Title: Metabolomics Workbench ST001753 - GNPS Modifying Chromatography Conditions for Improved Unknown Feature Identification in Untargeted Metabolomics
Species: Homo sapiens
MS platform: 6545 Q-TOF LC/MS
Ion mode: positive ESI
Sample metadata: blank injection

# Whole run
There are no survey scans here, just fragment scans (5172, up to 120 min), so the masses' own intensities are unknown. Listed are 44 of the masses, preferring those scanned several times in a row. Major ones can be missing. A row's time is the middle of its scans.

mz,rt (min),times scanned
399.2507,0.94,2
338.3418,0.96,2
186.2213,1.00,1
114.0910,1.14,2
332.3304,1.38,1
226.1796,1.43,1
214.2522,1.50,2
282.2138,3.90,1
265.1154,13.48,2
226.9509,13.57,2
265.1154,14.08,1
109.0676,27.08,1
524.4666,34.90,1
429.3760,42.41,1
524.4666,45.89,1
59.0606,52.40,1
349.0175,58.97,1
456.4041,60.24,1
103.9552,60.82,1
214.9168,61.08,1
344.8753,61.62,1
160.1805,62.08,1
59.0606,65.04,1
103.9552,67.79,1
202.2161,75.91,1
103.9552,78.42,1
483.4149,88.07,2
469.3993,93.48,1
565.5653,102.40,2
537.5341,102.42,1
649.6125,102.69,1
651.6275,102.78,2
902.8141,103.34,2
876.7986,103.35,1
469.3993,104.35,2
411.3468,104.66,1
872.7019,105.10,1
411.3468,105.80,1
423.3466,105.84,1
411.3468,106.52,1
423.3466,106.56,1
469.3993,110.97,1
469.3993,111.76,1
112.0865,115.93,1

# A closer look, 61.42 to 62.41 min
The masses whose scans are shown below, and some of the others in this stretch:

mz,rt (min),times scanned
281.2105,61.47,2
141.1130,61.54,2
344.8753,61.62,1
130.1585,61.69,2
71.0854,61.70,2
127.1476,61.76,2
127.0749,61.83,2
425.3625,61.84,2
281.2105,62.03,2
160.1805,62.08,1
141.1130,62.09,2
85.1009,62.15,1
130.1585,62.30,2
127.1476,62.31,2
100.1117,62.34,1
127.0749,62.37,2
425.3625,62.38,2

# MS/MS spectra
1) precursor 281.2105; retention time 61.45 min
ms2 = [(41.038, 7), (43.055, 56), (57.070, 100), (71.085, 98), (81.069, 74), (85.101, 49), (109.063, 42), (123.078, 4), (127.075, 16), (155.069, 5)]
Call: Ion formula C17H29O3+; adduct and structure open.
Assigned peaks:
41.038 C3H5+
43.055 C3H7+
57.070 C4H9+
71.085 C5H11+
81.069 C6H9+
85.101 C6H13+
127.075 C7H11O2+

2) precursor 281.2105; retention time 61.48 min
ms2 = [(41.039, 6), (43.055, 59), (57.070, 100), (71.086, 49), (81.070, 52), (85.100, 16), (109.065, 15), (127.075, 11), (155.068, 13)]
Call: Ion formula C17H29O3+; adduct and structure open.
Assigned peaks:
41.039 C3H5+
43.055 C3H7+
57.070 C4H9+
71.086 C5H11+
81.070 C6H9+
85.100 C6H13+
109.065 C7H9O+
127.075 C7H11O2+

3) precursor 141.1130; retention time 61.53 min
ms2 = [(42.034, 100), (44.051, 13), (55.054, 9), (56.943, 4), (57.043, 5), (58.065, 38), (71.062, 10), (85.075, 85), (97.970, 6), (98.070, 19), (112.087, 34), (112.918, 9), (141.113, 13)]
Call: [M+H]+, C6H12N4, N12CN3CN(C1)CN(C2)C3, Methenamine [level 2].
Assigned peaks:
42.034 C2H4N+ loss of C4H9N3
58.065 C3H8N+ loss of C3H5N3
85.075 C4H9N2+ loss of C2H4N2
98.070 C4H8N3+ loss of C2H5N
112.087 C5H10N3+ loss of CH3N
141.113 precursor

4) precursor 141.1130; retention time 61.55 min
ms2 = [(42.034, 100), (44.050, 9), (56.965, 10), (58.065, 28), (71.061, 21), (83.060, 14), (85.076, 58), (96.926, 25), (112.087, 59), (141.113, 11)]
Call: [M+H]+, C6H12N4, C1N2CN3CN1CN(C2)C3, Methenamine [level 2].
Assigned peaks:
42.034 C2H4N+ loss of C4H9N3
44.050 C2H6N+ loss of C4H7N3
58.065 C3H8N+ loss of C3H5N3
71.061 C3H7N2+ loss of C3H6N2
83.060 C4H7N2+ loss of C2H6N2
85.076 C4H9N2+ loss of C2H4N2
112.087 C5H10N3+ loss of CH3N
141.113 precursor

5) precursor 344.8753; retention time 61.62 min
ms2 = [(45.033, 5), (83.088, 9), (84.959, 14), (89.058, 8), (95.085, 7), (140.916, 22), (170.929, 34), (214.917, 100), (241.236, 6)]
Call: Likely inorganic or metal-containing ion.

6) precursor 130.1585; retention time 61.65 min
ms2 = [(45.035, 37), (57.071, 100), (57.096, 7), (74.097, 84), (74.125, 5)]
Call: Ion formula C8H20N+; adduct and structure open.
Assigned peaks:
57.071 C4H9+ loss of C4H11N
74.097 C4H12N+ loss of C4H8

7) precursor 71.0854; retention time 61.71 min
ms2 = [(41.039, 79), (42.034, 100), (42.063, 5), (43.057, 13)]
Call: Tentative composition C5H11+. This spectrum alone may not be enough to confirm it. Some main peaks are unassigned, so the spectrum may be mixed.

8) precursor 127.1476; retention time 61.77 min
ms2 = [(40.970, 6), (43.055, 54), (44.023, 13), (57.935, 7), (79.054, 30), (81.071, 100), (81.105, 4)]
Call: Ion formula C9H19+; adduct and structure open. Some main peaks are unassigned, so the spectrum may be mixed.

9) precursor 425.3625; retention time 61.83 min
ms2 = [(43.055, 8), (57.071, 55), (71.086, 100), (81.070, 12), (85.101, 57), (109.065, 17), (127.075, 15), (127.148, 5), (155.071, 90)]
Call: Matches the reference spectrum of DINCH. Formula C26H48O4, ion [M+H]+, structure CC(C)CCCCCCOC(=O)C1CCCCC1C(=O)OCCCCCCC(C)C.
Assigned peaks:
57.071 C4H9+ from *CC(C)C
71.086 C5H11+ from *CCC(C)C
81.070 C6H9+
85.101 C6H13+ from *CCCC(C)C
109.065 C7H9O+
127.075 C7H11O2+
127.148 C9H19+ from *CCCCCCC(C)C
155.071 C8H11O3+

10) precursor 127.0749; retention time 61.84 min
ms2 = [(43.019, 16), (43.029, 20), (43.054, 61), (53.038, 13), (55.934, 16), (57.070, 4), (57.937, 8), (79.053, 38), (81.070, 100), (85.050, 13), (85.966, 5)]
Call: Tentative composition C7H11O2+. This spectrum alone may not be enough to confirm it.
Assigned peaks:
43.054 C3H7+ loss of C4H4O2
53.038 C4H5+ loss of C3H6O2
57.070 C4H9+ loss of C3H2O2
81.070 C6H9+ loss of CH2O2

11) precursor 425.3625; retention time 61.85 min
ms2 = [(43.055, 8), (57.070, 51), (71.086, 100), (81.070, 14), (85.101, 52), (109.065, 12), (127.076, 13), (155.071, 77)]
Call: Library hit: DINCH; C26H48O4; [M+H]+; CC(C)CCCCCCOC(=O)C1CCCCC1C(=O)OCCCCCCC(C)C.
Assigned peaks:
57.070 C4H9+ from *CC(C)C
71.086 C5H11+ from *CCC(C)C
81.070 C6H9+
85.101 C6H13+ from *CCCC(C)C
109.065 C7H9O+
127.076 C7H11O2+
155.071 C8H11O3+

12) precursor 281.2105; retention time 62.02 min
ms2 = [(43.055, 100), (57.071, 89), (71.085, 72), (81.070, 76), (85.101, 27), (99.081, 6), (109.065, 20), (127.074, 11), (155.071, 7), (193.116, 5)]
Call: Ion formula C17H29O3+; adduct and structure open.
Assigned peaks:
43.055 C3H7+
57.071 C4H9+
71.085 C5H11+
81.070 C6H9+
85.101 C6H13+
99.081 C6H11O+
109.065 C7H9O+
155.071 C8H11O3+

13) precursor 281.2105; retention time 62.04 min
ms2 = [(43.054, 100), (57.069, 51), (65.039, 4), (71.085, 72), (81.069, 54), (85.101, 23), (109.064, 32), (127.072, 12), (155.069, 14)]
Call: Ion formula C17H29O3+; adduct and structure open.
Assigned peaks:
43.054 C3H7+
57.069 C4H9+
65.039 C5H5+
71.085 C5H11+
81.069 C6H9+
85.101 C6H13+
109.064 C7H9O+

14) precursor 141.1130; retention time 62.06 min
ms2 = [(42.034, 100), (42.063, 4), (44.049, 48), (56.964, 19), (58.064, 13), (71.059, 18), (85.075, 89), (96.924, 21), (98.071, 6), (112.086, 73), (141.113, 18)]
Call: [M+H]+ of Methenamine (C6H12N4); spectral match. C1N2CN3CN1CN(C2)C3.
Assigned peaks:
42.034 C2H4N+ loss of C4H9N3
44.049 C2H6N+ loss of C4H7N3
58.064 C3H8N+ loss of C3H5N3
85.075 C4H9N2+ loss of C2H4N2
98.071 C4H8N3+ loss of C2H5N
112.086 C5H10N3+ loss of CH3N
141.113 precursor

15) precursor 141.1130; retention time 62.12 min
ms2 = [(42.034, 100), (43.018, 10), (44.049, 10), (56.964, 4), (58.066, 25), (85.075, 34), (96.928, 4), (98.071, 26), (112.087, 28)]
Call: Methenamine, C6H12N4, [M+H]+, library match (level 2). SMILES C1N2CN3CN1CN(C2)C3.
Assigned peaks:
42.034 C2H4N+ loss of C4H9N3
44.049 C2H6N+ loss of C4H7N3
58.066 C3H8N+ loss of C3H5N3
85.075 C4H9N2+ loss of C2H4N2
98.071 C4H8N3+ loss of C2H5N
112.087 C5H10N3+ loss of CH3N

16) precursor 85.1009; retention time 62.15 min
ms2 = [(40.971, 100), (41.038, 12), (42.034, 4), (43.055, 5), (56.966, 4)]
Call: Ion formula C6H13+; adduct and structure open. Some main peaks are unassigned, so the spectrum may be mixed.

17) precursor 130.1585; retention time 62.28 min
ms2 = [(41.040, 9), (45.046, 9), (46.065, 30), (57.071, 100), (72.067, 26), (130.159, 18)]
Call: Ion formula C8H20N+; adduct and structure open.
Assigned peaks:
41.040 C3H5+
46.065 C2H8N+ loss of C6H12
57.071 C4H9+ loss of C4H11N
130.159 precursor

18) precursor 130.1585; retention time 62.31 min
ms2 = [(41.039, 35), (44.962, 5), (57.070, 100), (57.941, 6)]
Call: Ion formula C8H20N+; adduct and structure open.
Assigned peaks:
41.039 C3H5+
57.070 C4H9+ loss of C4H11N

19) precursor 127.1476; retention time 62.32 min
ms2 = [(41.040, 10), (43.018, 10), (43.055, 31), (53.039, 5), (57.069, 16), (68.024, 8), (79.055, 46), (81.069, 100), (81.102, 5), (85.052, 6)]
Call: Tentative composition C9H19+. This spectrum alone may not be enough to confirm it. Some main peaks are unassigned, so the spectrum may be mixed.

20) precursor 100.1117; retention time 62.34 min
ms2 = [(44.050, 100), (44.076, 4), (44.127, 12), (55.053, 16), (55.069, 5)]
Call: Ion C6H14N+, likely [M+H]+ of C6H13N; structure open.
Ranked candidates for C6H13N [M+H]+:
0.09 CC1CCCCN1
0.07 1,2-dimethylcyclobutan-1-amine, CC1CCC1(C)N
0.07 4-Methylpiperidine, CC1CCNCC1
0.07 2,4-dimethylcyclobutan-1-amine, CC1CC(C)C1N
0.06 Cyclohexylamine, NC1CCCCC1
0.64 something else
Assigned peaks:
44.050 C2H6N+ loss of C4H8

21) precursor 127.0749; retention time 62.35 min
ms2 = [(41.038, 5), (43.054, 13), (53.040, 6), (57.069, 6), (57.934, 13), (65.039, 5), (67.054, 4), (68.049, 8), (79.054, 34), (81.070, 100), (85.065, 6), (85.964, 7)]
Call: Ion C7H11O2+, likely [M+H]+ of C7H10O2; structure open.
Assigned peaks:
41.038 C3H5+ loss of C4H6O2
43.054 C3H7+ loss of C4H4O2
57.069 C4H9+ loss of C3H2O2
65.039 C5H5+ loss of C2H6O2
67.054 C5H7+ loss of C2H4O2
79.054 C6H7+ loss of CH4O2
81.070 C6H9+ loss of CH2O2
85.065 C5H9O+ loss of C2H2O

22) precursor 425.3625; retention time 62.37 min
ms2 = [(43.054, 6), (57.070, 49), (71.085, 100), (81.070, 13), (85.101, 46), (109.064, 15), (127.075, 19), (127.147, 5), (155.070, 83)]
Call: [M+H]+, C26H48O4, C(CCCCCOC(=O)C1CCCCC1C(=O)OCCCCCCC(C)C)C(C)C, DINCH [level 2].
Assigned peaks:
57.070 C4H9+ from *CC(C)C
71.085 C5H11+ from *CCC(C)C
81.070 C6H9+
85.101 C6H13+ from *CCCC(C)C
109.064 C7H9O+
127.075 C7H11O2+
127.147 C9H19+ from *CCCCCCC(C)C
155.070 C8H11O3+

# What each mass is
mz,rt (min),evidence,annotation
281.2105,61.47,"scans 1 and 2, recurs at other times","C17H29O3+ (perhaps background, or a peak's tail)"
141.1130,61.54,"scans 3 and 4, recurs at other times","putatively Methenamine, C6H12N4 [M+H]+, usually a lab contaminant (perhaps background, or a peak's tail)"
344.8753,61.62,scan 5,probably an inorganic or metal-containing ion
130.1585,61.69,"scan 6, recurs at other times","C8H20N+ (perhaps background, or a peak's tail)"
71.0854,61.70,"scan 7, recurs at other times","tentatively C5H11+ (the spectrum may be mixed) (perhaps background, or a peak's tail)"
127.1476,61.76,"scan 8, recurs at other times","probably C9H19+ (the spectrum may be mixed) (perhaps background, or a peak's tail)"
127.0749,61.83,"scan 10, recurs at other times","tentatively C7H11O2+ (perhaps background, or a peak's tail)"
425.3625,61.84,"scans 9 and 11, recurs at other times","putatively DINCH, C26H48O4 [M+H]+, usually a lab contaminant (perhaps background, or a peak's tail)"
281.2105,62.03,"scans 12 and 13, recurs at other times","C17H29O3+ (perhaps background, or a peak's tail)"
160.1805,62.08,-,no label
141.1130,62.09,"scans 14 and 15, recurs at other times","putatively Methenamine, C6H12N4 [M+H]+, usually a lab contaminant (perhaps background, or a peak's tail)"
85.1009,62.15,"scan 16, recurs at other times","probably C6H13+ (the spectrum may be mixed) (perhaps background, or a peak's tail)"
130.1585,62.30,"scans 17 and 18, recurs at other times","C8H20N+ (perhaps background, or a peak's tail)"
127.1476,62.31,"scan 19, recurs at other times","tentatively C9H19+ (the spectrum may be mixed) (perhaps background, or a peak's tail)"
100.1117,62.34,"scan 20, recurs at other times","probably C6H13N [M+H]+ (perhaps background, or a peak's tail)"
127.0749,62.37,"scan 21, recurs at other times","probably C7H10O2 [M+H]+ (perhaps background, or a peak's tail)"
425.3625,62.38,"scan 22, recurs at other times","putatively DINCH, C26H48O4 [M+H]+, usually a lab contaminant (perhaps background, or a peak's tail)"